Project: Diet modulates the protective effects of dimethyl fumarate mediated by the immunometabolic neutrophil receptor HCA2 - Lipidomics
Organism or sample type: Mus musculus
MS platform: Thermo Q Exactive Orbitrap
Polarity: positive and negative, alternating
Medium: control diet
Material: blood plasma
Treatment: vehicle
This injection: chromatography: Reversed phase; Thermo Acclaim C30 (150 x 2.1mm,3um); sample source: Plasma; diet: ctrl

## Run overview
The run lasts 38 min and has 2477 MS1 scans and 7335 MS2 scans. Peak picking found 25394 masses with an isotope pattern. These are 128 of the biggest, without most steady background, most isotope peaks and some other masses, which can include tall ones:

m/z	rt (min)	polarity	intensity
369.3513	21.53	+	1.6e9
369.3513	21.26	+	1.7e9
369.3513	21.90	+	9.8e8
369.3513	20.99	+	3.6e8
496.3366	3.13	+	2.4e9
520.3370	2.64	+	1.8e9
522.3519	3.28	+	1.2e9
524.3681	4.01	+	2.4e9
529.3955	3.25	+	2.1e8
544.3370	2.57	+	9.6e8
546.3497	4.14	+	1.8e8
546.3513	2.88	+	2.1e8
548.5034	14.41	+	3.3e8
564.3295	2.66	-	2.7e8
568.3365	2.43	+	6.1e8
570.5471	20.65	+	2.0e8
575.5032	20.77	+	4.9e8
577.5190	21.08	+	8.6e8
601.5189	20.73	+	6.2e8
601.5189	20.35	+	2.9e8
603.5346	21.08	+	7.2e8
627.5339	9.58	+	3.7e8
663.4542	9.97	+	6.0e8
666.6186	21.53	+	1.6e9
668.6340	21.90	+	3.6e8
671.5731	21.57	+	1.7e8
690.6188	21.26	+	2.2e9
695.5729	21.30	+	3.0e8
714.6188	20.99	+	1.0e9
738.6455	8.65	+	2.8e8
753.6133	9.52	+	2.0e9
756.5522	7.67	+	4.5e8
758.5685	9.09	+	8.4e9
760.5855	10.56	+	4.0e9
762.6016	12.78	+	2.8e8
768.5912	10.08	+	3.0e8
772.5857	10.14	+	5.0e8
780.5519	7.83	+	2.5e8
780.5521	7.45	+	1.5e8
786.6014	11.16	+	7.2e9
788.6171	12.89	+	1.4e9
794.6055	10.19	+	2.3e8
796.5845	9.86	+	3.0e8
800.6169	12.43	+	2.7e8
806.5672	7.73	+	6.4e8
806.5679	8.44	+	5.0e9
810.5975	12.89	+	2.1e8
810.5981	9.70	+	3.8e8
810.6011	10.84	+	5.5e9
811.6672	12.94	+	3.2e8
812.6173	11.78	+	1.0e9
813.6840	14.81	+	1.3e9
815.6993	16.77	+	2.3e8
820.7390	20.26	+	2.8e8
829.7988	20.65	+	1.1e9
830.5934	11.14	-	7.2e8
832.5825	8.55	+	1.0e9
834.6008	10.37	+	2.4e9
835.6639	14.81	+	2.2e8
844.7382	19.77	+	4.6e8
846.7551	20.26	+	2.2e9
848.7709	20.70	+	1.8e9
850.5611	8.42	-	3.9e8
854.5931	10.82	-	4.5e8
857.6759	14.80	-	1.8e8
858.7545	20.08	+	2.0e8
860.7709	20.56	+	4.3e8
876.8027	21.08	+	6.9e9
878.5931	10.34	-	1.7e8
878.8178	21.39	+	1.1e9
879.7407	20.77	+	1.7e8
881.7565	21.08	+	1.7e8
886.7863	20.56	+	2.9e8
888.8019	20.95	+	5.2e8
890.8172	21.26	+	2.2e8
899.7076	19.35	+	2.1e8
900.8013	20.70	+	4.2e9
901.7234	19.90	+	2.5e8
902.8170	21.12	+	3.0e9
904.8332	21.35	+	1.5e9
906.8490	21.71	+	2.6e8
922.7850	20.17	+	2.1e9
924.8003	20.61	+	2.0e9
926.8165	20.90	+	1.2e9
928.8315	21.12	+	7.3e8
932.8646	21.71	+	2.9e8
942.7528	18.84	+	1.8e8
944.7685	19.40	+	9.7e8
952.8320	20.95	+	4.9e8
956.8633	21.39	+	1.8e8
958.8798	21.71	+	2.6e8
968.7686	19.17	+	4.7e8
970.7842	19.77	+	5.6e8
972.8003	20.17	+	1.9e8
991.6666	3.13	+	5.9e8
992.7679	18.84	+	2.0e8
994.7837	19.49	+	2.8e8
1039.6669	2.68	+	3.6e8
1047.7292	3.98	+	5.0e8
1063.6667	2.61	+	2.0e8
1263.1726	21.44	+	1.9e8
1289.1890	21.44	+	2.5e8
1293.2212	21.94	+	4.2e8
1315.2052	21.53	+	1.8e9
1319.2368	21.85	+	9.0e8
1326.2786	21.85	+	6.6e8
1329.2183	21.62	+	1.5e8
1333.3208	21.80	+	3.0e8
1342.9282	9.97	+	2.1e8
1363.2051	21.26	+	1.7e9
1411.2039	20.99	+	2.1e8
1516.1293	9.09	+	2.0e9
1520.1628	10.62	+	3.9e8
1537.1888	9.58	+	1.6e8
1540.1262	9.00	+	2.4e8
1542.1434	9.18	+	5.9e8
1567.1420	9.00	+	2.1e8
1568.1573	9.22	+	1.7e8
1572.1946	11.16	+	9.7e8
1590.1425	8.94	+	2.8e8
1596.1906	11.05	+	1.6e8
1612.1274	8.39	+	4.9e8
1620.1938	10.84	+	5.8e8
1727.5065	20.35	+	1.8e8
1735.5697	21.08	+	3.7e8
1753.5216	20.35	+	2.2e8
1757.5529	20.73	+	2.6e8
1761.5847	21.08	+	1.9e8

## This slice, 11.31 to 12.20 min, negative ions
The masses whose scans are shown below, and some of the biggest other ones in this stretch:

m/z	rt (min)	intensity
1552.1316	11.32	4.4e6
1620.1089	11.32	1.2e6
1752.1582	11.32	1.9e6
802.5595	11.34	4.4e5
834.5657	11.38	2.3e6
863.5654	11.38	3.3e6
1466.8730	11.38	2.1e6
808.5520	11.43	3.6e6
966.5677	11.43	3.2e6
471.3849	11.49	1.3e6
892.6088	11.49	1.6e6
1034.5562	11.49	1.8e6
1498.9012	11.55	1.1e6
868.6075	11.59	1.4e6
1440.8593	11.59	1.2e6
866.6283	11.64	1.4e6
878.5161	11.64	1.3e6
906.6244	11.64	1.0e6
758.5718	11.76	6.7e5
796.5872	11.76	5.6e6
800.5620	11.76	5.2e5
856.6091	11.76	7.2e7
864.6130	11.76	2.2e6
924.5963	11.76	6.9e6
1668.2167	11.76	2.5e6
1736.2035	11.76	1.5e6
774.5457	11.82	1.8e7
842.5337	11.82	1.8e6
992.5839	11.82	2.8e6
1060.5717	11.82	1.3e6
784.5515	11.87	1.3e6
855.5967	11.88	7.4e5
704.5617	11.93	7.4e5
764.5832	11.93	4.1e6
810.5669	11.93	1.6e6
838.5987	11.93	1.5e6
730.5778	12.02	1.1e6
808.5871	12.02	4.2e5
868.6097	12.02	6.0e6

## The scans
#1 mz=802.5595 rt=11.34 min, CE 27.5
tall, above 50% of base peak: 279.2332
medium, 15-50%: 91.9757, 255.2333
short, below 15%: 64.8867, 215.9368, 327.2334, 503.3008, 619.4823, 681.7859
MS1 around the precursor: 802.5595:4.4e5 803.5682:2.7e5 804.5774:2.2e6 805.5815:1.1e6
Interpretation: C43H81NO10P-; most likely C42H80NO8P as [M+HCOO]-. No structure assigned. (p = 0.77)

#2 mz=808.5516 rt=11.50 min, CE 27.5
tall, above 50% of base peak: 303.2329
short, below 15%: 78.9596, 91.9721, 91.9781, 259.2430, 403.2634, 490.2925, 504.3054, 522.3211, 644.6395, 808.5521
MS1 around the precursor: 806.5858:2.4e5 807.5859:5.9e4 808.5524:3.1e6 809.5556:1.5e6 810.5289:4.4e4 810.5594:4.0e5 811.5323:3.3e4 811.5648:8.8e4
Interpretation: Assigned product ions: 522.3211 C25H49NO8P-, 303.2329 C20H31O2-, 259.2430 C19H31-. C45H79NO9P-; most likely C45H80NO9P as [M-H]-. No structure assigned. (p = 0.83). Likely class: Glycerophospholipids.
Structure candidates for C45H80NO9P [M-H]-, most likely first: CCCCCC=CCC=CCC=CCC=CCCCC(=O)OC(COC(C)=O)COP(=O)(O)OCCNC(=O)CCCCCCCCCCCCCCCCC: 0.19 | CCCCCC=CCC=CCC=CCC=CCCCC(=O)OCC(COP(=O)(O)OCCNC(=O)CCCCCCCCCCCCCCCCC)OC(C)=O: 0.12 | CCCCCC=CCC=CCC=CCC=CCCCC(=O)OCC(COP(=O)(O)OCCNC(=O)CCCCCCC)OC(=O)CCCCCCCCCCC: 0.03 | CCCCCC=CCC=CCC=CCC=CCCCC(=O)OCC(COP(=O)(O)OCCNC(=O)CCCCC)OC(=O)CCCCCCCCCCCCC: 0.03 | none of these: 0.63

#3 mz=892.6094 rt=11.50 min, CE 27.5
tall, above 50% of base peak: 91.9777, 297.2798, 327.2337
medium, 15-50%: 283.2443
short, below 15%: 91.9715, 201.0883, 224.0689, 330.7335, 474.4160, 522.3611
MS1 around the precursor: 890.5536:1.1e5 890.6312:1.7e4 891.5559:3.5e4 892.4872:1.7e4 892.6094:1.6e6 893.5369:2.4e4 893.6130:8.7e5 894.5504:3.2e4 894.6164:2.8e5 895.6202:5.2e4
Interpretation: Assigned product ions: 474.4160 C27H56NO5-, 297.2798 C19H37O2-, 283.2443 C21H31-, 224.0689 C7H15NO5P-. Best ion formula, uncertain: C50H87NO10P-.

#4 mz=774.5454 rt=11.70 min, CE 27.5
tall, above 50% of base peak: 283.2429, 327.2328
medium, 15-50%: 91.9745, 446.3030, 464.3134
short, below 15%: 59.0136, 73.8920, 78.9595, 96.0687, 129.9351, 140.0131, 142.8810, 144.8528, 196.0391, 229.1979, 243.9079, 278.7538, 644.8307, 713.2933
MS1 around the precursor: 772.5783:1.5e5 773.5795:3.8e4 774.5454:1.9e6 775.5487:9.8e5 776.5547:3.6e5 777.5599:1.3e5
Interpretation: A weak lead: PE O-40:7, C45H78NO7P, [M-H]-. (p = 0.56)

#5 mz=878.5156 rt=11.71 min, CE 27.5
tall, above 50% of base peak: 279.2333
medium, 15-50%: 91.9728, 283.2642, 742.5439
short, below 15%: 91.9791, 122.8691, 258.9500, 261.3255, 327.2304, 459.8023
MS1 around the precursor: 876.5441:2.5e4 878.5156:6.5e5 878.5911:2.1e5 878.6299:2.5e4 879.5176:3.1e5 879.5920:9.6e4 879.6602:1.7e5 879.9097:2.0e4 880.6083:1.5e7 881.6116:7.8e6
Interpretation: A weak lead: PS 38:4, C44H78NO10P, [M-H+HCOONa]-. This ion alone may not settle the call. (p = 0.69)

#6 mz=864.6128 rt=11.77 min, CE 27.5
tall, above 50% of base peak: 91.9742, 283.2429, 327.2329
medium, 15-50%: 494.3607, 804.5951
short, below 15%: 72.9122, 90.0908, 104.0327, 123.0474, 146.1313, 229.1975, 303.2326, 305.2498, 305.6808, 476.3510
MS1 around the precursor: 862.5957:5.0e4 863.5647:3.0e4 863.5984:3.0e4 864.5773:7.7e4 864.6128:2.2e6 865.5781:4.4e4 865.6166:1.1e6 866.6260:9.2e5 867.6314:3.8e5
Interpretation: A weak lead: PC O-40:6, C48H86NO7P, [M+HCOO]-. (p = 0.70)

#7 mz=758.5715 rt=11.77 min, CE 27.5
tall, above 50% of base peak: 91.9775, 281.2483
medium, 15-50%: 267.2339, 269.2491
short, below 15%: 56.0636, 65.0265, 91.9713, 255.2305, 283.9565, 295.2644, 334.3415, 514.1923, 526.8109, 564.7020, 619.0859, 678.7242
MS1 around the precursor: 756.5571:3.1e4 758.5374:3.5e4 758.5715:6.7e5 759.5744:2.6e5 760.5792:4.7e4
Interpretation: C42H81NO8P-; most likely C42H82NO8P as [M-H]-. No structure assigned. This scan alone may not settle the call. (p = 0.88)

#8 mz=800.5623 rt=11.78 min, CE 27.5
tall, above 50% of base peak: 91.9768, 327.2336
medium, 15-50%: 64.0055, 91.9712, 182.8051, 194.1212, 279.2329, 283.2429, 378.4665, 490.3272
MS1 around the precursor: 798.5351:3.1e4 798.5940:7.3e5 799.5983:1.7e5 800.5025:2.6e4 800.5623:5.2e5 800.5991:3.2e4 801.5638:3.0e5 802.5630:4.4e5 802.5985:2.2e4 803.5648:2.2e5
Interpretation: Likely the lipid PE O-42:8 (C47H80NO7P, [M-H]-). (p = 0.80)

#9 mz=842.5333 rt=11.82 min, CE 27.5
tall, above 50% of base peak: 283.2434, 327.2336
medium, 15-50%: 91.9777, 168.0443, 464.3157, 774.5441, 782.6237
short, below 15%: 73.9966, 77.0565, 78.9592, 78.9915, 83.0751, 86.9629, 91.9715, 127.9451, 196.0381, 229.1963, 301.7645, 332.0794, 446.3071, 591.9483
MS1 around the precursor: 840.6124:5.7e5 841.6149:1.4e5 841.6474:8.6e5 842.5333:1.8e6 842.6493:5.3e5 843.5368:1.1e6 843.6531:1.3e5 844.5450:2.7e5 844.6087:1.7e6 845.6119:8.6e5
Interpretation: Comes out with scan 4, and together they fit one molecule, C45H78NO7P, as [M-H]- there and [M-H+HCOONa]- here. Likely the lipid PE O-40:7 (C45H78NO7P, [M-H+HCOONa]-). This ion alone may not settle the call. (p = 0.79)

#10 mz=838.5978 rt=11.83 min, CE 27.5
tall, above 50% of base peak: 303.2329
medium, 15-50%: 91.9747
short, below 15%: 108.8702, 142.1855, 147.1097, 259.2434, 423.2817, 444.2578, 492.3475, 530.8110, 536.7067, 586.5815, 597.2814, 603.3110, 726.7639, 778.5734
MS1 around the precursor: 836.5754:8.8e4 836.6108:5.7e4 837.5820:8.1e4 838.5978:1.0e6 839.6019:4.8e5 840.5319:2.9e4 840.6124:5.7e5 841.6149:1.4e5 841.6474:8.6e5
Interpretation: Fragment formulas: 492.3475 C25H51NO6P-, 303.2329 C20H31O2-, 259.2434 C19H31-. C47H85NO9P-; most likely C46H84NO7P as [M+HCOO]-. No structure assigned. (p = 0.70)

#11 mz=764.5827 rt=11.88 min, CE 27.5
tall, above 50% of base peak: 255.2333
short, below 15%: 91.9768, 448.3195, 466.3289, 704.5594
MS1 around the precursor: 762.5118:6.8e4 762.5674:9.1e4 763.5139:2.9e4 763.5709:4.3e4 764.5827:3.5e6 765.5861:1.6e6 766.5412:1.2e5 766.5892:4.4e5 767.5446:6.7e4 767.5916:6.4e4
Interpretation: C41H83NO9P-; most likely C40H82NO7P as [M+HCOO]-. No structure assigned. (p = 0.98)

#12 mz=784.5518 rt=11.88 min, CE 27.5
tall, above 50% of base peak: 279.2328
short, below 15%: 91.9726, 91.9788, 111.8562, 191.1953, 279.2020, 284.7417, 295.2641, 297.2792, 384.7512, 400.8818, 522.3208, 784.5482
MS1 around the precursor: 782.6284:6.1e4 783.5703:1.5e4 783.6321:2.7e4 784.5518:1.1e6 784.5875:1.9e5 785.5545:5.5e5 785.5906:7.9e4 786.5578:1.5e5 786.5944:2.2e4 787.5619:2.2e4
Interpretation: Tentatively CCCCCC=CCC=CCCCCCCCC(=O)OC(COC(=O)CCCCCCCCCCCCCCC)COP(=O)(O)OCCNC(=O)CCC or a related isomer (C43H80NO9P, [M-H]-). (p = 0.51). Likely class: Glycerophospholipids.
Structure candidates for C43H80NO9P [M-H]-, most likely first: CCCCCC=CCC=CCCCCCCCC(=O)OC(COC(=O)CCCCCCCCCCCCCCC)COP(=O)(O)OCCNC(=O)CCC: 0.06 | CCCCCC=CCC=CCCCCCCCC(=O)OC(COC(C)=O)COP(=O)(O)OCCNC(=O)CCCCCCCCCCCCCCCCC: 0.06 | CCCCCC=CCC=CCCCCCCCC(=O)OCC(COP(=O)(O)OCCNC(=O)CCCCCCCCCCCCCCCCC)OC(C)=O: 0.04 | none of these: 0.84

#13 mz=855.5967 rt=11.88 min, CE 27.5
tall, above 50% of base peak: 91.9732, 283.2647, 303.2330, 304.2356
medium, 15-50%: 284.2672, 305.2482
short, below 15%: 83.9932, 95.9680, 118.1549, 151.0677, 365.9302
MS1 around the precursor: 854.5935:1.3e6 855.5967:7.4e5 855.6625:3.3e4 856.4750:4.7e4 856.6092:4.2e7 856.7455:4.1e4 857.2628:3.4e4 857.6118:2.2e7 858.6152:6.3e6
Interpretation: Lipid PC 38:4 (C46H84NO8P, [M+HCOO]-); chains and positions are not fixed. The selected precursor is its M+1 isotope peak. (p = 0.90)

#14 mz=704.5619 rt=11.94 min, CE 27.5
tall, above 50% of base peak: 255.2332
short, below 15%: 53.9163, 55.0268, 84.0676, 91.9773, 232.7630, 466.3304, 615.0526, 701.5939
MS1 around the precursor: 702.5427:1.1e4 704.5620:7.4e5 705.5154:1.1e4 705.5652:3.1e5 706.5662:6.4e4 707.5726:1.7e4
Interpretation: C39H79NO7P-; most likely C39H80NO7P as [M-H]-. No structure assigned. This scan alone may not settle the call. (p = 0.91)

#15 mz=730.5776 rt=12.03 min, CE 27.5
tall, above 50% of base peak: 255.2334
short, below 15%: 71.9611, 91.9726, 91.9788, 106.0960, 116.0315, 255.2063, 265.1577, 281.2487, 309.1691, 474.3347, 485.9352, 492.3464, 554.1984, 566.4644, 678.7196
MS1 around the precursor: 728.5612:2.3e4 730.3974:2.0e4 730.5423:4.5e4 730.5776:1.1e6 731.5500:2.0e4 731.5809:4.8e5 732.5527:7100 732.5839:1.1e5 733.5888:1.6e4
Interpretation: C41H81NO7P-; most likely C41H82NO7P as [M-H]-. No structure assigned. (p = 0.90)

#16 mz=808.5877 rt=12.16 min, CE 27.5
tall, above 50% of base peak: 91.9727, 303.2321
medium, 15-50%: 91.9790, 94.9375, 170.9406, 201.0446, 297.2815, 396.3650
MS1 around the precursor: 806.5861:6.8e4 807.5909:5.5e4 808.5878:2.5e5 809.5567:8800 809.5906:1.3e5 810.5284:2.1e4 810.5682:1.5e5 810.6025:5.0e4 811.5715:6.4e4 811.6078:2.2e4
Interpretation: Peaks explained: 396.3650 C28H46N-, 303.2321 C20H31O2-, 297.2815 C19H37O2-. C46H83NO8P-; most likely C46H84NO8P as [M-H]-. No structure assigned. (p = 0.79)

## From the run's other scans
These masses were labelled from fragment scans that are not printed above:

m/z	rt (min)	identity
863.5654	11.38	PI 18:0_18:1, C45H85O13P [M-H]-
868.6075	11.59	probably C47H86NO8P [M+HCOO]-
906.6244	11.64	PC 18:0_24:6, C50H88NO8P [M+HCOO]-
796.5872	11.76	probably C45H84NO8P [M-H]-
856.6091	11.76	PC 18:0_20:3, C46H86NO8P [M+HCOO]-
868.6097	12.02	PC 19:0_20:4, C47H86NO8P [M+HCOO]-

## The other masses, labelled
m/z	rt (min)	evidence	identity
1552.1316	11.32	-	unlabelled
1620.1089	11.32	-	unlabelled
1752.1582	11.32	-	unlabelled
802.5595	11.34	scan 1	probably C42H80NO8P [M+HCOO]-
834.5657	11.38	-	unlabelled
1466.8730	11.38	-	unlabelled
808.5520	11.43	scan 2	probably C45H80NO9P [M-H]-
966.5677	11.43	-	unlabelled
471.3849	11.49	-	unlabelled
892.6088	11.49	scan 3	tentatively C50H87NO10P-
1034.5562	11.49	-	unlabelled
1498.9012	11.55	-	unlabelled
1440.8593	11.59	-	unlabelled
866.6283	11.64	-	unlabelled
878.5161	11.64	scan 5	tentatively PS 38:4, C44H78NO10P [M-H+HCOONa]-
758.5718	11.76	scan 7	probably C42H82NO8P [M-H]-
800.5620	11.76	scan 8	likely PE O-42:8, C47H80NO7P [M-H]-
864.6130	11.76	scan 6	tentatively PC O-40:6, C48H86NO7P [M+HCOO]-
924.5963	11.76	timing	probably [M+HCOO+HCOONa]- of the molecule that gives 856.6091 (PC 18:0_20:3)
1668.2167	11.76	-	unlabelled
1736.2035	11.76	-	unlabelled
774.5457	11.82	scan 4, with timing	probably [M-H]- of the molecule that gives 842.5337 (likely PE O-40:7)
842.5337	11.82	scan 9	likely PE O-40:7, C45H78NO7P [M-H+HCOONa]-
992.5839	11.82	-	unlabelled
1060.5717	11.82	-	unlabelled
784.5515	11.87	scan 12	tentatively CCCCCC=CCC=CCCCCCCCC(=O)OC(COC(=O)CCCCCCCCCCCCCCC)COP(=O)(O)OCCNC(=O)CCC or an isomer, C43H80NO9P [M-H]-
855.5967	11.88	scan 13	perhaps an isotope peak of C47H85NO10P-
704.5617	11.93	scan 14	probably C39H80NO7P [M-H]-
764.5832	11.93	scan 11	probably C40H82NO7P [M+HCOO]-
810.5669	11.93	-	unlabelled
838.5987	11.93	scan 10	probably C46H84NO7P [M+HCOO]-
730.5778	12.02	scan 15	probably C41H82NO7P [M-H]-
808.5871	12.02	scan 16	probably C46H84NO8P [M-H]-

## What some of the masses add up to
- At 11.76 min, 2 masses probably come from one molecule, PC 18:0_20:3 (C46H86NO8P): 856.6091 [M+HCOO]- and 924.5963 [M+HCOO+HCOONa]-.
- At 11.82 min, 2 masses probably come from one molecule, likely PE O-40:7 (C45H78NO7P): 842.5337 [M-H+HCOONa]- and 774.5457 [M-H]-.